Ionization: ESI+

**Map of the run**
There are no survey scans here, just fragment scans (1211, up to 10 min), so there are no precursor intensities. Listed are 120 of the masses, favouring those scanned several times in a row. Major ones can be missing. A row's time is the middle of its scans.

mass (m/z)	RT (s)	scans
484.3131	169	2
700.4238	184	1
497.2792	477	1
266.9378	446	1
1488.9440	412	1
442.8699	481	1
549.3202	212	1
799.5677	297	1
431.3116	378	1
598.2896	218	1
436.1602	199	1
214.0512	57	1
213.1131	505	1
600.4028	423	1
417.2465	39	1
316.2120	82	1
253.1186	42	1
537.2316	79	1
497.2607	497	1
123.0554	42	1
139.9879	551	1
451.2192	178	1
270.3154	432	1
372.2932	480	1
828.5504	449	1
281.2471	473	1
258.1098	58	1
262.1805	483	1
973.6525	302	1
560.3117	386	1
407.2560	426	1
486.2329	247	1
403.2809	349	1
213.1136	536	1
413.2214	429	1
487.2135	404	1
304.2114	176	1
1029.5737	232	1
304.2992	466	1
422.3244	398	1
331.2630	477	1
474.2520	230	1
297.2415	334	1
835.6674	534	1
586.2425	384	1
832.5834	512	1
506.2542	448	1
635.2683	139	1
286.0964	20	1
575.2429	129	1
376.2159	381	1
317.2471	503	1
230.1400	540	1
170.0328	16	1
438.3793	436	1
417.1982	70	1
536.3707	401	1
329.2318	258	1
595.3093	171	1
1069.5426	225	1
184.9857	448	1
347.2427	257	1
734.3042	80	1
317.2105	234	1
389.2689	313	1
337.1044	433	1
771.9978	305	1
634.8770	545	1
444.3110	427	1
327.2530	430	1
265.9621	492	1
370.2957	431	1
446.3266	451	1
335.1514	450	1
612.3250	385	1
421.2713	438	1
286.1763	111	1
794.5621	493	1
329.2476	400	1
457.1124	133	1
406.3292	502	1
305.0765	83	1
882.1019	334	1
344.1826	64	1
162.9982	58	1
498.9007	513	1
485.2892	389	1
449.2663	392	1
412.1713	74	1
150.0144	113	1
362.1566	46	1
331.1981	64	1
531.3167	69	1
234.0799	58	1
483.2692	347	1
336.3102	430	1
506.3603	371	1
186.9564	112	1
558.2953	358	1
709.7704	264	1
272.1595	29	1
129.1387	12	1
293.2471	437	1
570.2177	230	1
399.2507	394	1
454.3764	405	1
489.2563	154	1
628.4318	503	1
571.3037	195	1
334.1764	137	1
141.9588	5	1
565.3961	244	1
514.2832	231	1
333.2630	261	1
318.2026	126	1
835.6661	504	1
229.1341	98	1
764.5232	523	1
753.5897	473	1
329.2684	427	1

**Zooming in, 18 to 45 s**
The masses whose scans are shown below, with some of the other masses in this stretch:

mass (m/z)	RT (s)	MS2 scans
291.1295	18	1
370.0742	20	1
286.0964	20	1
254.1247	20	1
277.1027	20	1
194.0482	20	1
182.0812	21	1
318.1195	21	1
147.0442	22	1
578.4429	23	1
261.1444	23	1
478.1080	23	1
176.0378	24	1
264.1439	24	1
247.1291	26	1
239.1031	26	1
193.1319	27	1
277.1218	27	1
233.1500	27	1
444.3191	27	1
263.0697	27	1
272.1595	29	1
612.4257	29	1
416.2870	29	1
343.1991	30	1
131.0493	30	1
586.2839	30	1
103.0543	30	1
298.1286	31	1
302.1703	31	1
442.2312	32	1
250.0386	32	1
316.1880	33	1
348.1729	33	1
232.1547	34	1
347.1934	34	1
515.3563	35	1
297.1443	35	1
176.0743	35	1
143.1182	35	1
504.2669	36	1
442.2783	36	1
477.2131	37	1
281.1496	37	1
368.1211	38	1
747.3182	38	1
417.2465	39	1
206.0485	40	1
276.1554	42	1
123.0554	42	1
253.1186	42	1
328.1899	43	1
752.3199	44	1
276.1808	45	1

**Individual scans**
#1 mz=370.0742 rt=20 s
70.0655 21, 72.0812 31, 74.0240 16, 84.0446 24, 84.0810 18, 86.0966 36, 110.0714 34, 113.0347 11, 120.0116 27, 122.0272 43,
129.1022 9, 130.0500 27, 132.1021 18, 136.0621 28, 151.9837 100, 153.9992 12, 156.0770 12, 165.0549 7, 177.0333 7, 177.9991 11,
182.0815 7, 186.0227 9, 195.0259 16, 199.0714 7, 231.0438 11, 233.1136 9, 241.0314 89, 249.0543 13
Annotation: Tentatively NC(CCC(=O)NC(CSSCC(N)C(=O)O)C(=O)O)C(=O)O (C11H19N3O7S2, [M+H]+).
Peaks:
- 249.0543: C8H13N2O5S+
- 241.0314: C6H13N2O4S2+
- 233.1136: C9H17N2O5+
- 231.0438: C8H11N2O4S+
- 199.0714: C8H11N2O4+
- 186.0227: C7H8NO3S+
- 182.0815: C9H12NO3+
- 177.0333: C5H9N2O3S+
- 165.0549: C9H9O3+
- 156.0770: C6H10N3O2+
- 132.1021: C6H14NO2+
- 130.0500: C5H8NO3+
- 129.1022: C6H13N2O+
- 122.0272: C3H8NO2S+
- 120.0116: C3H6NO2S+
- 113.0347: C4H5N2O2+
- 110.0714: C5H8N3+
- 86.0966: C5H12N+
- 84.0810: C5H10N+
- 84.0446: C4H6NO+
- 74.0240: C2H4NO2+
- 72.0812: C4H10N+
- 70.0655: C4H8N+
Candidates for C11H19N3O7S2 [M+H]+, with the chance of each:
- NC(CCC(=O)NC(CSSCC(N)C(=O)O)C(=O)O)C(=O)O: 0.57
- something else: 0.43

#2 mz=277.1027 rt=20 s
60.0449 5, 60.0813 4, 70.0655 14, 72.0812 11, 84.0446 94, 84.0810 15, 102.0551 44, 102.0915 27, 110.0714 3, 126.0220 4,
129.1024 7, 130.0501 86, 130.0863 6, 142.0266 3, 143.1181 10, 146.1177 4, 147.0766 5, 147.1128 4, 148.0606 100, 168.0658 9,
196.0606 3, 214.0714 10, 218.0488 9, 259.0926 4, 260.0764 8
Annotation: .gamma.-Glutamyl-L-glutamic Acid, C10H16N2O7, [M+H]+, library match (level 2). SMILES NC(CCC(=O)NC(CCC(=O)O)C(=O)O)C(=O)O.
Peaks:
- 260.0764: C10H14NO7+ (loss of NH3)
- 259.0926: C10H15N2O6+ (loss of H2O)
- 214.0714: C9H12NO5+ (loss of CH5NO2)
- 196.0606: C9H10NO4+
- 168.0658: C8H10NO3+
- 148.0606: C5H10NO4+
- 147.0766: C5H11N2O3+
- 130.0863: C6H12NO2+
- 130.0501: C5H8NO3+
- 102.0551: C4H8NO2+
- 84.0810: C5H10N+
- 84.0446: C4H6NO+
- 70.0655: C4H8N+

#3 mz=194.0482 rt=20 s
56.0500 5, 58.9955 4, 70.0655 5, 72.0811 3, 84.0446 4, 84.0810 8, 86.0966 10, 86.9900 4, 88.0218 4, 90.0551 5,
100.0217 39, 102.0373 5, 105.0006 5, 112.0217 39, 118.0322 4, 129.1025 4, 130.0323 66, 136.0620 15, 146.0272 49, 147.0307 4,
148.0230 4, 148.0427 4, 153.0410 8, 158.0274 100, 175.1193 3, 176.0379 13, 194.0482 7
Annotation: Likely formula C6H11NO4S ([M+H]+, ion C6H12NO4S+).
Peaks:
- 194.0482: C6H12NO4S+ (precursor)
- 176.0379: C6H10NO3S+ (loss of H2O)
- 158.0274: C6H8NO2S+ (loss of 2 H2O)
- 146.0272: C5H8NO2S+ (loss of CH4O2)
- 130.0323: C5H8NOS+ (loss of CH2O2 + H2O)
- 118.0322: C4H8NOS+ (loss of C2H4O3)
- 112.0217: C5H6NS+
- 105.0006: C3H5O2S+ (loss of C3H7NO2)
- 102.0373: C4H8NS+ (loss of C2H4O4)
- 100.0217: C4H6NS+ (loss of C2H6O4)
- 90.0551: C3H8NO2+
- 86.9900: C3H3OS+
- 86.0966: C5H12N+
- 84.0810: C5H10N+
- 84.0446: C4H6NO+
- 70.0655: C4H8N+
- 56.0500: C3H6N+
Candidates for C6H11NO4S [M+H]+, with the chance of each:
- 2-(1,2-dihydroxyethyl)-1,3-thiazolidine-4-carboxylic acid, O=C(O)C1CSC(C(O)CO)N1: 0.10
- something else: 0.90

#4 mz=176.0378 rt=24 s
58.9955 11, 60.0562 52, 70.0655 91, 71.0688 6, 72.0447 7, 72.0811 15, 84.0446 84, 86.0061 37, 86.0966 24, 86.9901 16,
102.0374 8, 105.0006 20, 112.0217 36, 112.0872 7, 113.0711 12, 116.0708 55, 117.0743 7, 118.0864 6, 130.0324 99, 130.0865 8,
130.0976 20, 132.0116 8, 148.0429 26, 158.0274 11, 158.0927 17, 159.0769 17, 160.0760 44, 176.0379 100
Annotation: Comes out with scan 3, and the two masses fit one molecule, C6H11NO4S, as [M+H]+ there and [M+H-H2O]+ here. So this ion is probably C6H10NO3S+.
Peaks:
- 176.0379: C6H10NO3S+ (precursor)
- 158.0274: C6H8NO2S+ (loss of H2O)
- 148.0429: C5H10NO2S+ (loss of CO)
- 132.0116: C4H6NO2S+ (loss of C2H4O)
- 130.0324: C5H8NOS+ (loss of CH2O2)
- 116.0708: C5H10NO2+ (loss of COS)
- 112.0217: C5H6NS+ (loss of CH2O2 + H2O)
- 105.0006: C3H5O2S+ (loss of C3H5NO)
- 102.0374: C4H8NS+ (loss of C2H2O3)
- 86.9901: C3H3OS+ (loss of C3H7NO2)
- 86.0061: C3H4NS+ (loss of C3H6O3)
- 84.0446: C4H6NO+ (loss of C2H4O2S)
- 72.0811: C4H10N+
- 72.0447: C3H6NO+
- 70.0655: C4H8N+
- 58.9955: C2H3S+

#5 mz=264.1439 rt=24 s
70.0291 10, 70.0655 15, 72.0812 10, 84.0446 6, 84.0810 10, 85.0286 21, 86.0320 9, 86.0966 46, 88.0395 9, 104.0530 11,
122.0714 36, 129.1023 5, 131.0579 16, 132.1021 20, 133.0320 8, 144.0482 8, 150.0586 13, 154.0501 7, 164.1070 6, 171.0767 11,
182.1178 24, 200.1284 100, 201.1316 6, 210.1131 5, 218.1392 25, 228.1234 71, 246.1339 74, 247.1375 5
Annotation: Likely formula C11H21NO6 ([M+H]+, ion C11H22NO6+). Class: Carboxylic acids and derivatives.
Peaks:
- 246.1339: C11H20NO5+ (loss of H2O)
- 228.1234: C11H18NO4+ (loss of 2 H2O)
- 218.1392: C10H20NO4+ (loss of CH2O2)
- 210.1131: C11H16NO3+ (loss of 3 H2O)
- 200.1284: C10H18NO3+ (loss of CH2O2 + H2O)
- 182.1178: C10H16NO2+
- 164.1070: C10H14NO+
- 132.1021: C6H14NO2+
- 88.0395: C3H6NO2+
- 86.0966: C5H12N+
- 85.0286: C4H5O2+
- 84.0810: C5H10N+
- 84.0446: C4H6NO+
- 72.0812: C4H10N+
- 70.0655: C4H8N+
- 70.0291: C3H4NO+
Candidates for C11H21NO6 [M+H]+, with the chance of each:
- CC(C)CC(NCC(=O)C(O)C(O)CO)C(=O)O: 0.19
- CC(C)CC(NCC1(O)OCC(O)C1O)C(=O)O (in silico): 0.06
- something else: 0.75

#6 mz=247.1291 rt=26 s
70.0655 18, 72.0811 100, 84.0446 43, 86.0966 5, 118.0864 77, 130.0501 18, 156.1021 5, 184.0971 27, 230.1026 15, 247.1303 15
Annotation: Composition C10H19N2O5+; not identified further. Possibly formed in the source.
Peaks:
- 247.1303: C10H19N2O5+ (precursor)
- 230.1026: C10H16NO5+ (loss of NH3)
- 184.0971: C9H14NO3+ (loss of CH5NO2)
- 156.1021: C8H14NO2+ (loss of C2H5NO3)
- 130.0501: C5H8NO3+
- 118.0864: C5H12NO2+
- 86.0966: C5H12N+
- 84.0446: C4H6NO+
- 72.0811: C4H10N+
- 70.0655: C4H8N+

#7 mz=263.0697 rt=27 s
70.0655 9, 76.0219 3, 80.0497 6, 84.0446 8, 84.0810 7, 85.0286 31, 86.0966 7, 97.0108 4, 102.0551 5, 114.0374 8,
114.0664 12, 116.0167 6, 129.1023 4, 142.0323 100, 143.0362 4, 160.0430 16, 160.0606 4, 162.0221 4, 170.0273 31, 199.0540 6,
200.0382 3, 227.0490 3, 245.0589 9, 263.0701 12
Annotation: Likely formula C9H14N2O5S ([M+H]+, ion C9H15N2O5S+). Class: Carboxylic acids and derivatives.
Peaks:
- 263.0701: C9H15N2O5S+ (precursor)
- 245.0589: C9H13N2O4S+ (loss of H2O)
- 199.0540: C8H11N2O2S+ (loss of CH2O2 + H2O)
- 170.0273: C7H8NO2S+ (loss of C2H7NO3)
- 162.0221: C5H8NO3S+
- 160.0606: C6H10NO4+
- 160.0430: C6H10NO2S+
- 142.0323: C6H8NOS+
- 116.0167: C4H6NOS+
- 114.0374: C5H8NS+
- 102.0551: C4H8NO2+
- 86.0966: C5H12N+
- 85.0286: C4H5O2+
- 84.0810: C5H10N+
- 84.0446: C4H6NO+
- 80.0497: C5H6N+
- 70.0655: C4H8N+
Candidates for C9H14N2O5S [M+H]+, with the chance of each:
- O=CCCC(=O)NC(CS)C(=O)NCC(=O)O (in silico): 0.19
- something else: 0.81

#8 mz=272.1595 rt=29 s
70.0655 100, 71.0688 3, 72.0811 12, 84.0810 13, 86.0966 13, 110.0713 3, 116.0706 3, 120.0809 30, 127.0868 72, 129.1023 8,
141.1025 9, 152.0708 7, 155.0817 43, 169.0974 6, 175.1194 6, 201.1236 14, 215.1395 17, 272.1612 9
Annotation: Likely formula C12H21N3O4 ([M+H]+, ion C12H22N3O4+).
Peaks:
- 272.1612: C12H22N3O4+ (precursor)
- 215.1395: C10H19N2O3+ (loss of C2H3NO)
- 201.1236: C9H17N2O3+ (loss of C3H5NO)
- 169.0974: C8H13N2O2+
- 155.0817: C7H11N2O2+
- 152.0708: C8H10NO2+
- 141.1025: C7H13N2O+
- 129.1023: C6H13N2O+
- 127.0868: C6H11N2O+
- 120.0809: C8H10N+
- 86.0966: C5H12N+
- 84.0810: C5H10N+
- 72.0811: C4H10N+
- 70.0655: C4H8N+
Candidates for C12H21N3O4 [M+H]+, with the chance of each:
- Gly-Pro-Val, CC(C)C(NC(=O)C1CCCN1C(=O)CN)C(=O)O: 0.14
- something else: 0.86

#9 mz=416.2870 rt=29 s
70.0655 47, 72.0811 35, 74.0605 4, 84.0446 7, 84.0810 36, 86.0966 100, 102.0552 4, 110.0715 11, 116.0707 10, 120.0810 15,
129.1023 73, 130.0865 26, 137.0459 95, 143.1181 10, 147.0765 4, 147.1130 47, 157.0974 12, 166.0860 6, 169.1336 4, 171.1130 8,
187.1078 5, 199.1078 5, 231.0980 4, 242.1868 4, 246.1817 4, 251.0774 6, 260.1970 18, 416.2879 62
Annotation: Likely formula C19H37N5O5 ([M+H]+, ion C19H38N5O5+).
Peaks:
- 416.2879: C19H38N5O5+ (precursor)
- 260.1970: C12H26N3O3+
- 246.1817: C11H24N3O3+
- 231.0980: C9H15N2O5+
- 199.1078: C9H15N2O3+
- 187.1078: C8H15N2O3+
- 171.1130: C8H15N2O2+
- 166.0860: C9H12NO2+
- 157.0974: C7H13N2O2+
- 147.1130: C6H15N2O2+
- 147.0765: C5H11N2O3+
- 143.1181: C7H15N2O+
- 137.0459: C5H5N4O+
- 130.0865: C6H12NO2+
- 129.1023: C6H13N2O+
- 120.0810: C8H10N+
- 116.0707: C5H10NO2+
- 110.0715: C5H8N3+
- 102.0552: C4H8NO2+
- 86.0966: C5H12N+
- 84.0810: C5H10N+
- 84.0446: C4H6NO+
- 72.0811: C4H10N+
- 70.0655: C4H8N+

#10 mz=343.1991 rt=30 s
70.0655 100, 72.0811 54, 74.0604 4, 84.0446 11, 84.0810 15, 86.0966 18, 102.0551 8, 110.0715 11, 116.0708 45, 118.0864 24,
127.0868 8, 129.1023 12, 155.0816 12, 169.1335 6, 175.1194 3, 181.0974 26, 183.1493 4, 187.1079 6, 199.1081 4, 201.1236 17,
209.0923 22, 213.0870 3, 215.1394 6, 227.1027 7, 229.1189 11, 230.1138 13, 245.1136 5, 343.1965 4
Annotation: Likely formula C15H26N4O5 ([M+H]+, ion C15H27N4O5+).
Peaks:
- 343.1965: C15H27N4O5+ (precursor)
- 245.1136: C10H17N2O5+ (loss of C5H10N2)
- 230.1138: C9H16N3O4+
- 229.1189: C10H17N2O4+
- 227.1027: C10H15N2O4+
- 215.1394: C10H19N2O3+
- 209.0923: C10H13N2O3+
- 201.1236: C9H17N2O3+
- 199.1081: C9H15N2O3+
- 187.1079: C8H15N2O3+
- 181.0974: C9H13N2O2+
- 169.1335: C9H17N2O+
- 155.0816: C7H11N2O2+
- 129.1023: C6H13N2O+
- 127.0868: C6H11N2O+
- 118.0864: C5H12NO2+
- 116.0708: C5H10NO2+
- 110.0715: C5H8N3+
- 102.0551: C4H8NO2+
- 86.0966: C5H12N+
- 84.0810: C5H10N+
- 84.0446: C4H6NO+
- 74.0604: C3H8NO+
- 72.0811: C4H10N+
- 70.0655: C4H8N+

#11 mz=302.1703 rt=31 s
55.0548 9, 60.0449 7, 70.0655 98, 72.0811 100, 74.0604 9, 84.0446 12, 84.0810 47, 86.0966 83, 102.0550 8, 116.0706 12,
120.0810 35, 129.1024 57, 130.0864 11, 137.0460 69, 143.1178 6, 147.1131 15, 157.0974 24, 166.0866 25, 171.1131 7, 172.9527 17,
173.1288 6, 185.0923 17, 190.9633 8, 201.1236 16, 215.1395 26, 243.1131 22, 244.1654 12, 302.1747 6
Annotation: Likely formula C13H23N3O5 ([M+H]+, ion C13H24N3O5+). Class: Carboxylic acids and derivatives.
Peaks:
- 302.1747: C13H24N3O5+ (precursor)
- 244.1654: C11H22N3O3+ (loss of C2H2O2)
- 215.1395: C10H19N2O3+ (loss of C3H5NO2)
- 201.1236: C9H17N2O3+
- 185.0923: C8H13N2O3+
- 173.1288: C8H17N2O2+
- 171.1131: C8H15N2O2+
- 166.0866: C9H12NO2+
- 157.0974: C7H13N2O2+
- 147.1131: C6H15N2O2+
- 143.1178: C7H15N2O+
- 130.0864: C6H12NO2+
- 129.1024: C6H13N2O+
- 120.0810: C8H10N+
- 116.0706: C5H10NO2+
- 102.0550: C4H8NO2+
- 86.0966: C5H12N+
- 84.0810: C5H10N+
- 84.0446: C4H6NO+
- 74.0604: C3H8NO+
- 72.0811: C4H10N+
- 70.0655: C4H8N+
- 60.0449: C2H6NO+
- 55.0548: C4H7+
Candidates for C13H23N3O5 [M+H]+, with the chance of each:
- Ser-Pro-Val, CC(C)C(NC(=O)C1CCCN1C(=O)C(N)CO)C(=O)O: 0.15
- Ser-Val-Pro, CC(C)C(NC(=O)C(N)CO)C(=O)N1CCCC1C(=O)O: 0.10
- Pro-Ser-Val, CC(C)C(NC(=O)C(CO)NC(=O)C1CCCN1)C(=O)O: 0.07
- something else: 0.68

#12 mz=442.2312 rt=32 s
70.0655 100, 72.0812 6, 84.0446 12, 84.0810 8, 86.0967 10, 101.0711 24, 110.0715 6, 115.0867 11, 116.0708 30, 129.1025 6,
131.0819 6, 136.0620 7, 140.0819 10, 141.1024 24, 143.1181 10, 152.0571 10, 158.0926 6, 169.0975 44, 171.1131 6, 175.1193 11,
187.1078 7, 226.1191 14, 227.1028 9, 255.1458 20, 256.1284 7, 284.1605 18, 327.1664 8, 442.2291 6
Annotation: Likely formula C19H31N5O7 ([M+H]+, ion C19H32N5O7+).
Peaks:
- 442.2291: C19H32N5O7+ (precursor)
- 327.1664: C14H23N4O5+
- 284.1605: C13H22N3O4+
- 256.1284: C11H18N3O4+
- 255.1458: C11H19N4O3+
- 227.1028: C10H15N2O4+
- 226.1191: C10H16N3O3+
- 187.1078: C8H15N2O3+
- 175.1193: C6H15N4O2+
- 171.1131: C8H15N2O2+
- 169.0975: C8H13N2O2+
- 158.0926: C6H12N3O2+
- 152.0571: C5H6N5O+
- 143.1181: C7H15N2O+
- 141.1024: C7H13N2O+
- 140.0819: C6H10N3O+
- 136.0620: C5H6N5+
- 131.0819: C5H11N2O2+
- 129.1025: C6H13N2O+
- 116.0708: C5H10NO2+
- 115.0867: C5H11N2O+
- 110.0715: C5H8N3+
- 101.0711: C4H9N2O+
- 86.0967: C5H12N+
- 84.0810: C5H10N+
- 84.0446: C4H6NO+
- 72.0812: C4H10N+
- 70.0655: C4H8N+

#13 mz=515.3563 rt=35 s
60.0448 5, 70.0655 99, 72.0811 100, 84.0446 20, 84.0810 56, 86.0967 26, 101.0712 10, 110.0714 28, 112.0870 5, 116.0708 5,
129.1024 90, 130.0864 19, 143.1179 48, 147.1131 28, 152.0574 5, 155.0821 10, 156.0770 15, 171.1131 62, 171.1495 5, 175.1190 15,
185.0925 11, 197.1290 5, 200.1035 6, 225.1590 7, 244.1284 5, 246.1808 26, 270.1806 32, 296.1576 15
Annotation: Likely formula C24H46N6O6 ([M+H]+, ion C24H47N6O6+).
Peaks:
- 296.1576: C9H22N5O6+
- 270.1806: C13H24N3O3+
- 246.1808: C11H24N3O3+
- 200.1035: C8H14N3O3+
- 197.1290: C10H17N2O2+
- 185.0925: C8H13N2O3+
- 175.1190: C6H15N4O2+
- 171.1495: C9H19N2O+
- 171.1131: C8H15N2O2+
- 156.0770: C6H10N3O2+
- 155.0821: C7H11N2O2+
- 152.0574: C5H6N5O+
- 147.1131: C6H15N2O2+
- 143.1179: C7H15N2O+
- 130.0864: C6H12NO2+
- 129.1024: C6H13N2O+
- 116.0708: C5H10NO2+
- 112.0870: C5H10N3+
- 110.0714: C5H8N3+
- 101.0712: C4H9N2O+
- 86.0967: C5H12N+
- 84.0810: C5H10N+
- 84.0446: C4H6NO+
- 72.0811: C4H10N+
- 70.0655: C4H8N+
- 60.0448: C2H6NO+
Candidates for C24H46N6O6 [M+H]+, with the chance of each:
- CC(N)C(=O)NC(C(=O)NC(C(=O)NC(C(=O)NC(CCCCN)C(=O)O)C(C)C)C(C)C)C(C)C (in silico): 0.18
- something else: 0.82

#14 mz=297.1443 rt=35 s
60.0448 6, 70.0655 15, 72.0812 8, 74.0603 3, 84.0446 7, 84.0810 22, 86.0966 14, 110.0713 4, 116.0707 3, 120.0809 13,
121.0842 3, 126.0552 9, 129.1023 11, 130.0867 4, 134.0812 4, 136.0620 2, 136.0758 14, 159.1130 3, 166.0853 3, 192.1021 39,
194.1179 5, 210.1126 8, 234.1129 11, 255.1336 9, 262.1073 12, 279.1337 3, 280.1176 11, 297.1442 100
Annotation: Ion formula probably C14H21N2O5+.
Peaks:
- 297.1442: C14H21N2O5+ (precursor)
- 280.1176: C14H18NO5+ (loss of NH3)
- 279.1337: C14H19N2O4+ (loss of H2O)
- 262.1073: C14H16NO4+ (loss of H2O + NH3)
- 255.1336: C12H19N2O4+ (loss of C2H2O)
- 234.1129: C13H16NO3+ (loss of CH5NO2)
- 210.1126: C11H16NO3+ (loss of C3H5NO2)
- 194.1179: C11H16NO2+
- 192.1021: C11H14NO2+
- 159.1130: C7H15N2O2+
- 136.0758: C8H10NO+
- 134.0812: C5H12NO3+
- 130.0867: C6H12NO2+
- 129.1023: C6H13N2O+
- 126.0552: C6H8NO2+
- 120.0809: C8H10N+
- 116.0707: C5H10NO2+
- 86.0966: C5H12N+
- 84.0810: C5H10N+
- 84.0446: C4H6NO+
- 74.0603: C3H8NO+
- 72.0812: C4H10N+
- 70.0655: C4H8N+
- 60.0448: C2H6NO+

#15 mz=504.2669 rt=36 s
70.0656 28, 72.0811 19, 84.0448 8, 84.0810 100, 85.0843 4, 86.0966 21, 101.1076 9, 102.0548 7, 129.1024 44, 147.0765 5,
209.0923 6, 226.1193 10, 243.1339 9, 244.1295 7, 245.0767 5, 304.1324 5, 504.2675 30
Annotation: Likely formula C21H37N5O9 ([M+H]+, ion C21H38N5O9+).
Peaks:
- 504.2675: C21H38N5O9+ (precursor)
- 245.0767: C9H13N2O6+
- 244.1295: C10H18N3O4+
- 243.1339: C11H19N2O4+
- 226.1193: C10H16N3O3+
- 209.0923: C10H13N2O3+
- 147.0765: C5H11N2O3+
- 129.1024: C6H13N2O+
- 102.0548: C4H8NO2+
- 101.1076: C5H13N2+
- 86.0966: C5H12N+
- 84.0810: C5H10N+
- 84.0448: C4H6NO+
- 72.0811: C4H10N+
- 70.0656: C4H8N+

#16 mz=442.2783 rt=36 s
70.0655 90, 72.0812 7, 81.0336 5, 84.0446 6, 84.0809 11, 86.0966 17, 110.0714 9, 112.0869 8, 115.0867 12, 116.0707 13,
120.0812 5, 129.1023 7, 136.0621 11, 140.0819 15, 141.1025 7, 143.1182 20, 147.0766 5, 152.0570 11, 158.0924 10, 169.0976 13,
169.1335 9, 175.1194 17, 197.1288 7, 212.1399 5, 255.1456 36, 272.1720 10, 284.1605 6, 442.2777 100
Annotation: Likely formula C19H35N7O5 ([M+H]+, ion C19H36N7O5+).
Peaks:
- 442.2777: C19H36N7O5+ (precursor)
- 284.1605: C13H22N3O4+
- 272.1720: C11H22N5O3+
- 255.1456: C11H19N4O3+
- 212.1399: C10H18N3O2+
- 197.1288: C10H17N2O2+
- 175.1194: C6H15N4O2+
- 169.1335: C9H17N2O+
- 169.0976: C8H13N2O2+
- 158.0924: C6H12N3O2+
- 152.0570: C5H6N5O+
- 147.0766: C5H11N2O3+
- 143.1182: C7H15N2O+
- 141.1025: C7H13N2O+
- 140.0819: C6H10N3O+
- 136.0621: C5H6N5+
- 129.1023: C6H13N2O+
- 120.0812: C8H10N+
- 116.0707: C5H10NO2+
- 115.0867: C5H11N2O+
- 112.0869: C5H10N3+
- 110.0714: C5H8N3+
- 86.0966: C5H12N+
- 84.0809: C5H10N+
- 84.0446: C4H6NO+
- 81.0336: C5H5O+
- 72.0812: C4H10N+
- 70.0655: C4H8N+

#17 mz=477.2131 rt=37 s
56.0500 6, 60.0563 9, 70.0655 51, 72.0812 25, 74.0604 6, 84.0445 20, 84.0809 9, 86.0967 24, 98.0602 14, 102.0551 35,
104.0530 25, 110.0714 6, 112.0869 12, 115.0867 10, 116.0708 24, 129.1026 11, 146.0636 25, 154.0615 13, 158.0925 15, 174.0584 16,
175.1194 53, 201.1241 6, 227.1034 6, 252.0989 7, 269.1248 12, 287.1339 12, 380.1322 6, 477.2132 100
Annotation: Likely formula C18H32N6O7S ([M+H]+, ion C18H33N6O7S+).
Peaks:
- 477.2132: C18H33N6O7S+ (precursor)
- 269.1248: C11H17N4O4+
- 252.0989: C11H14N3O4+
- 201.1241: C9H17N2O3+
- 175.1194: C6H15N4O2+
- 174.0584: C7H12NO2S+
- 158.0925: C6H12N3O2+
- 154.0615: C6H8N3O2+
- 146.0636: C6H12NOS+
- 129.1026: C6H13N2O+
- 116.0708: C5H10NO2+
- 115.0867: C5H11N2O+
- 112.0869: C5H10N3+
- 110.0714: C5H8N3+
- 104.0530: C4H10NS+
- 102.0551: C4H8NO2+
- 98.0602: C5H8NO+
- 86.0967: C5H12N+
- 84.0809: C5H10N+
- 84.0445: C4H6NO+
- 74.0604: C3H8NO+
- 72.0812: C4H10N+
- 70.0655: C4H8N+
- 56.0500: C3H6N+
Candidates for C18H32N6O7S [M+H]+, with the chance of each:
- CSCCC(NC(C)=O)C(=O)NC(CCC(=O)O)C(=O)NC(CCCNC(=N)N)C(=O)O (in silico): 0.11
- something else: 0.89

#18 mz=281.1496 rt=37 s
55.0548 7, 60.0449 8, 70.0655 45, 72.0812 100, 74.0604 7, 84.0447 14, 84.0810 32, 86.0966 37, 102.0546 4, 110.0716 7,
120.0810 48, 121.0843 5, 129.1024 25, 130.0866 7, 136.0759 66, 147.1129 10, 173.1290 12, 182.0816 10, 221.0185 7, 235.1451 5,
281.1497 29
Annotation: Likely formula C14H20N2O4 ([M+H]+, ion C14H21N2O4+).
Peaks:
- 281.1497: C14H21N2O4+ (precursor)
- 235.1451: C13H19N2O2+ (loss of CH2O2)
- 182.0816: C9H12NO3+ (loss of C5H9NO)
- 173.1290: C8H17N2O2+
- 147.1129: C6H15N2O2+
- 136.0759: C8H10NO+
- 130.0866: C6H12NO2+
- 129.1024: C6H13N2O+
- 120.0810: C8H10N+
- 102.0546: C4H8NO2+
- 86.0966: C5H12N+
- 84.0810: C5H10N+
- 84.0447: C4H6NO+
- 74.0604: C3H8NO+
- 72.0812: C4H10N+
- 70.0655: C4H8N+
- 60.0449: C2H6NO+
- 55.0548: C4H7+
Candidates for C14H20N2O4 [M+H]+, with the chance of each:
- Val-Tyr, CC(C)C(N)C(=O)NC(Cc1ccc(O)cc1)C(=O)O: 0.17
- Tyrosyl-Valine, CC(C)C(NC(=O)C(N)Cc1ccc(O)cc1)C(=O)O: 0.04
- something else: 0.79

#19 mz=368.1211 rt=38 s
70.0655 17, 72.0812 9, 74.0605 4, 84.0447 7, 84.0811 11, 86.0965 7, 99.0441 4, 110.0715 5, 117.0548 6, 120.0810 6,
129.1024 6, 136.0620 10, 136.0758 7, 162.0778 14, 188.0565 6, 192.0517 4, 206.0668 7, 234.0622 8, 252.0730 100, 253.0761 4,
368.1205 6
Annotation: Likely formula C14H17N5O7 ([M+H]+, ion C14H18N5O7+). Class: Purine nucleosides.
Peaks:
- 368.1205: C14H18N5O7+ (precursor)
- 252.0730: C9H10N5O4+
- 234.0622: C9H8N5O3+
- 192.0517: C7H6N5O2+
- 188.0565: C8H6N5O+
- 162.0778: C7H8N5+
- 136.0758: C8H10NO+
- 136.0620: C5H6N5+
- 129.1024: C6H13N2O+
- 120.0810: C8H10N+
- 117.0548: C5H9O3+
- 110.0715: C5H8N3+
- 99.0441: C5H7O2+
- 86.0965: C5H12N+
- 84.0811: C5H10N+
- 84.0447: C4H6NO+
- 72.0812: C4H10N+
- 70.0655: C4H8N+
Candidates for C14H17N5O7 [M+H]+, with the chance of each:
- O=C(O)CC(Nc1ncnc2c1ncn2C1CC(O)C(CO)O1)C(=O)O (in silico): 0.22
- something else: 0.78

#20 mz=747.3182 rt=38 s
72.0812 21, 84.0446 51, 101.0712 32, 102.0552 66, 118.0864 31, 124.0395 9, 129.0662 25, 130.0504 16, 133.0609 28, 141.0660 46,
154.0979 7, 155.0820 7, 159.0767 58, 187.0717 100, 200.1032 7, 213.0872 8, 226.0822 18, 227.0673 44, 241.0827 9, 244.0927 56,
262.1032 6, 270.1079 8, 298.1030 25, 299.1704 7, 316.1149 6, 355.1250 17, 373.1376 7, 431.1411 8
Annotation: Precursor ion composition C25H55N4O19S+; no structure assigned.
Peaks:
- 431.1411: C15H27O14+
- 298.1030: C12H16N3O6+
- 270.1079: C11H16N3O5+
- 262.1032: C9H16N3O6+
- 244.0927: C9H14N3O5+
- 241.0827: C10H13N2O5+
- 227.0673: C9H11N2O5+
- 226.0822: C9H12N3O4+
- 213.0872: C9H13N2O4+
- 200.1032: C8H14N3O3+
- 187.0717: C7H11N2O4+
- 159.0767: C6H11N2O3+
- 155.0820: C7H11N2O2+
- 154.0979: C7H12N3O+
- 141.0660: C6H9N2O2+
- 133.0609: C4H9N2O3+
- 130.0504: C5H8NO3+
- 129.0662: C5H9N2O2+
- 124.0395: C6H6NO2+
- 118.0864: C5H12NO2+
- 102.0552: C4H8NO2+
- 101.0712: C4H9N2O+
- 84.0446: C4H6NO+
- 72.0812: C4H10N+

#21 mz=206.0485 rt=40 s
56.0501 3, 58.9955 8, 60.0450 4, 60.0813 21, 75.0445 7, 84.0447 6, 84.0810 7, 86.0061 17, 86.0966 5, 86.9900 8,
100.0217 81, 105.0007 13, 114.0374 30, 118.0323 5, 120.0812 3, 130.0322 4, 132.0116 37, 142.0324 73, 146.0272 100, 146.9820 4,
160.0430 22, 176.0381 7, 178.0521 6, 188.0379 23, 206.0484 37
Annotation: Likely formula C7H11NO4S ([M+H]+, ion C7H12NO4S+).
Peaks:
- 206.0484: C7H12NO4S+ (precursor)
- 188.0379: C7H10NO3S+ (loss of H2O)
- 176.0381: C6H10NO3S+ (loss of CH2O)
- 160.0430: C6H10NO2S+ (loss of CH2O2)
- 146.0272: C5H8NO2S+ (loss of C2H4O2)
- 142.0324: C6H8NOS+ (loss of CH2O2 + H2O)
- 132.0116: C4H6NO2S+ (loss of C3H6O2)
- 118.0323: C4H8NOS+ (loss of C3H4O3)
- 114.0374: C5H8NS+ (loss of C2H4O4)
- 105.0007: C3H5O2S+
- 100.0217: C4H6NS+
- 86.9900: C3H3OS+
- 86.0966: C5H12N+
- 86.0061: C3H4NS+
- 84.0810: C5H10N+
- 84.0447: C4H6NO+
- 75.0445: C3H7O2+
- 60.0813: C3H10N+
- 60.0450: C2H6NO+
- 58.9955: C2H3S+
Candidates for C7H11NO4S [M+H]+, with the chance of each:
- CC(C(=O)O)C1NC(C(=O)O)CS1 (in silico): 0.09
- CC(=O)C(O)C1NC(C(=O)O)CS1 (in silico): 0.06
- something else: 0.85

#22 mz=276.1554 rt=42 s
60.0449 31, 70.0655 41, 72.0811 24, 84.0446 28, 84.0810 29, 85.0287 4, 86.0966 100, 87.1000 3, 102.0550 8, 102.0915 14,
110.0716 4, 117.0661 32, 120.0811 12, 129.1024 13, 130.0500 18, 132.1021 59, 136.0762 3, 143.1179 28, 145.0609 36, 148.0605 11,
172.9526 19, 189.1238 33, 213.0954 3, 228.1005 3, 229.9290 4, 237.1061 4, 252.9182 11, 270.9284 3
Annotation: Likely formula C11H21N3O5 ([M+H]+, ion C11H22N3O5+). Class: Carboxylic acids and derivatives.
Peaks:
- 189.1238: C8H17N2O3+ (loss of C3H5NO2)
- 148.0605: C5H10NO4+
- 145.0609: C5H9N2O3+
- 143.1179: C7H15N2O+
- 132.1021: C6H14NO2+
- 130.0500: C5H8NO3+
- 129.1024: C6H13N2O+
- 120.0811: C8H10N+
- 117.0661: C4H9N2O2+
- 110.0716: C5H8N3+
- 102.0915: C5H12NO+
- 102.0550: C4H8NO2+
- 86.0966: C5H12N+
- 85.0287: C4H5O2+
- 84.0810: C5H10N+
- 84.0446: C4H6NO+
- 72.0811: C4H10N+
- 70.0655: C4H8N+
- 60.0449: C2H6NO+
Candidates for C11H21N3O5 [M+H]+, with the chance of each:
- Ser-Gly-Ile, CCC(C)C(NC(=O)CNC(=O)C(N)CO)C(=O)O: 0.08
- Ser-Gly-Leu, CC(C)CC(NC(=O)CNC(=O)C(N)CO)C(=O)O: 0.08
- something else: 0.84

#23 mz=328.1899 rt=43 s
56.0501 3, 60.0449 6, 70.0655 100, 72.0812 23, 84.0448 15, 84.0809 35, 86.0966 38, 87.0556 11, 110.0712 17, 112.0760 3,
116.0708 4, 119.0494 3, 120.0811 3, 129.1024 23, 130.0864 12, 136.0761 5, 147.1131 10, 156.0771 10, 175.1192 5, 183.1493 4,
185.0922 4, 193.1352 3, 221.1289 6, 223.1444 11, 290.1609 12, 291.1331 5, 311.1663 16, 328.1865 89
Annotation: Fragments with one fitting formula: 147.1131 C6H15N2O2+, 130.0864 C6H12NO2+, 129.1024 C6H13N2O+, 110.0712 C5H8N3+, 87.0556 C3H7N2O+, 86.0966 C5H12N+, 84.0809 C5H10N+, 84.0448 C4H6NO+, 72.0812 C4H10N+, 70.0655 C4H8N+, 60.0449 C2H6NO+. Candidate ion formulas, none certain: C14H27N5O2P+, score 0.81. Top candidate: [M+H]+ of C14H26N5O2P.

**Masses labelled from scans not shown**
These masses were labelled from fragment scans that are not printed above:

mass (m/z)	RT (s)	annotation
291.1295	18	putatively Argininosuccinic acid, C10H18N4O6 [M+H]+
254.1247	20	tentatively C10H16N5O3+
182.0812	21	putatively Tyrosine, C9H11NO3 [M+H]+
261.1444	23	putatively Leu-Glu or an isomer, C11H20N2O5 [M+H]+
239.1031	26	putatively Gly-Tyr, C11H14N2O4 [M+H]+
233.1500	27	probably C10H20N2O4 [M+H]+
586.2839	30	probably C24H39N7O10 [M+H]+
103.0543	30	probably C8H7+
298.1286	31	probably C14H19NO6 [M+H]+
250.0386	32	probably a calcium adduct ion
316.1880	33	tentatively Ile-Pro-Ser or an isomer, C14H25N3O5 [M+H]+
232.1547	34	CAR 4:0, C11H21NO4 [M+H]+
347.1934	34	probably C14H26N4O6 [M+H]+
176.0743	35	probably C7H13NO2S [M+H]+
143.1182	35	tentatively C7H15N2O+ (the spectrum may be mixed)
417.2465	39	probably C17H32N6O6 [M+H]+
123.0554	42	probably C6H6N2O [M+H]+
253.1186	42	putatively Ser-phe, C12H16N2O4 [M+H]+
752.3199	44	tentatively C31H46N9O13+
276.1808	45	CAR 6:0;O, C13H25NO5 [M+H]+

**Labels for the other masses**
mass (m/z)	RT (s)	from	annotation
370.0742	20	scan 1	tentatively NC(CCC(=O)NC(CSSCC(N)C(=O)O)C(=O)O)C(=O)O, C11H19N3O7S2 [M+H]+
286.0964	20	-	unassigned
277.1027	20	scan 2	putatively .gamma.-Glutamyl-L-glutamic Acid, C10H16N2O7 [M+H]+
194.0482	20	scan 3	probably C6H11NO4S [M+H]+
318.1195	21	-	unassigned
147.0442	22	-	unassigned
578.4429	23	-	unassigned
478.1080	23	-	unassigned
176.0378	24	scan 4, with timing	probably [M+H-H2O]+ of the molecule that gives 194.0482 (C6H11NO4S)
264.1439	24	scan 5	probably C11H21NO6 [M+H]+
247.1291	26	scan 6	C10H19N2O5+
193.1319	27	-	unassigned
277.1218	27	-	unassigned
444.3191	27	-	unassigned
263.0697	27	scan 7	probably C9H14N2O5S [M+H]+
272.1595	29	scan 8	probably C12H21N3O4 [M+H]+
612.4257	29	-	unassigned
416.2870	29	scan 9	probably C19H37N5O5 [M+H]+
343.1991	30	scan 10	probably C15H26N4O5 [M+H]+
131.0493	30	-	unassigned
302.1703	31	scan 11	probably C13H23N3O5 [M+H]+
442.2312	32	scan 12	probably C19H31N5O7 [M+H]+
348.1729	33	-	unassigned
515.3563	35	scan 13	probably C24H46N6O6 [M+H]+
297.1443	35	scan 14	tentatively C14H21N2O5+
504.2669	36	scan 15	probably C21H37N5O9 [M+H]+
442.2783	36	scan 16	probably C19H35N7O5 [M+H]+
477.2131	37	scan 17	probably C18H32N6O7S [M+H]+
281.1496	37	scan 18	probably C14H20N2O4 [M+H]+
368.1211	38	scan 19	probably C14H17N5O7 [M+H]+
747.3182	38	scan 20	C25H55N4O19S+
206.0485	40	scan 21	probably C7H11NO4S [M+H]+
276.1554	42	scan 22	probably C11H21N3O5 [M+H]+
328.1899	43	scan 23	unassigned

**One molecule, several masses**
- At 20 s, 2 masses probably come from one molecule, C6H11NO4S: 194.0482 [M+H]+ and 176.0378 [M+H-H2O]+.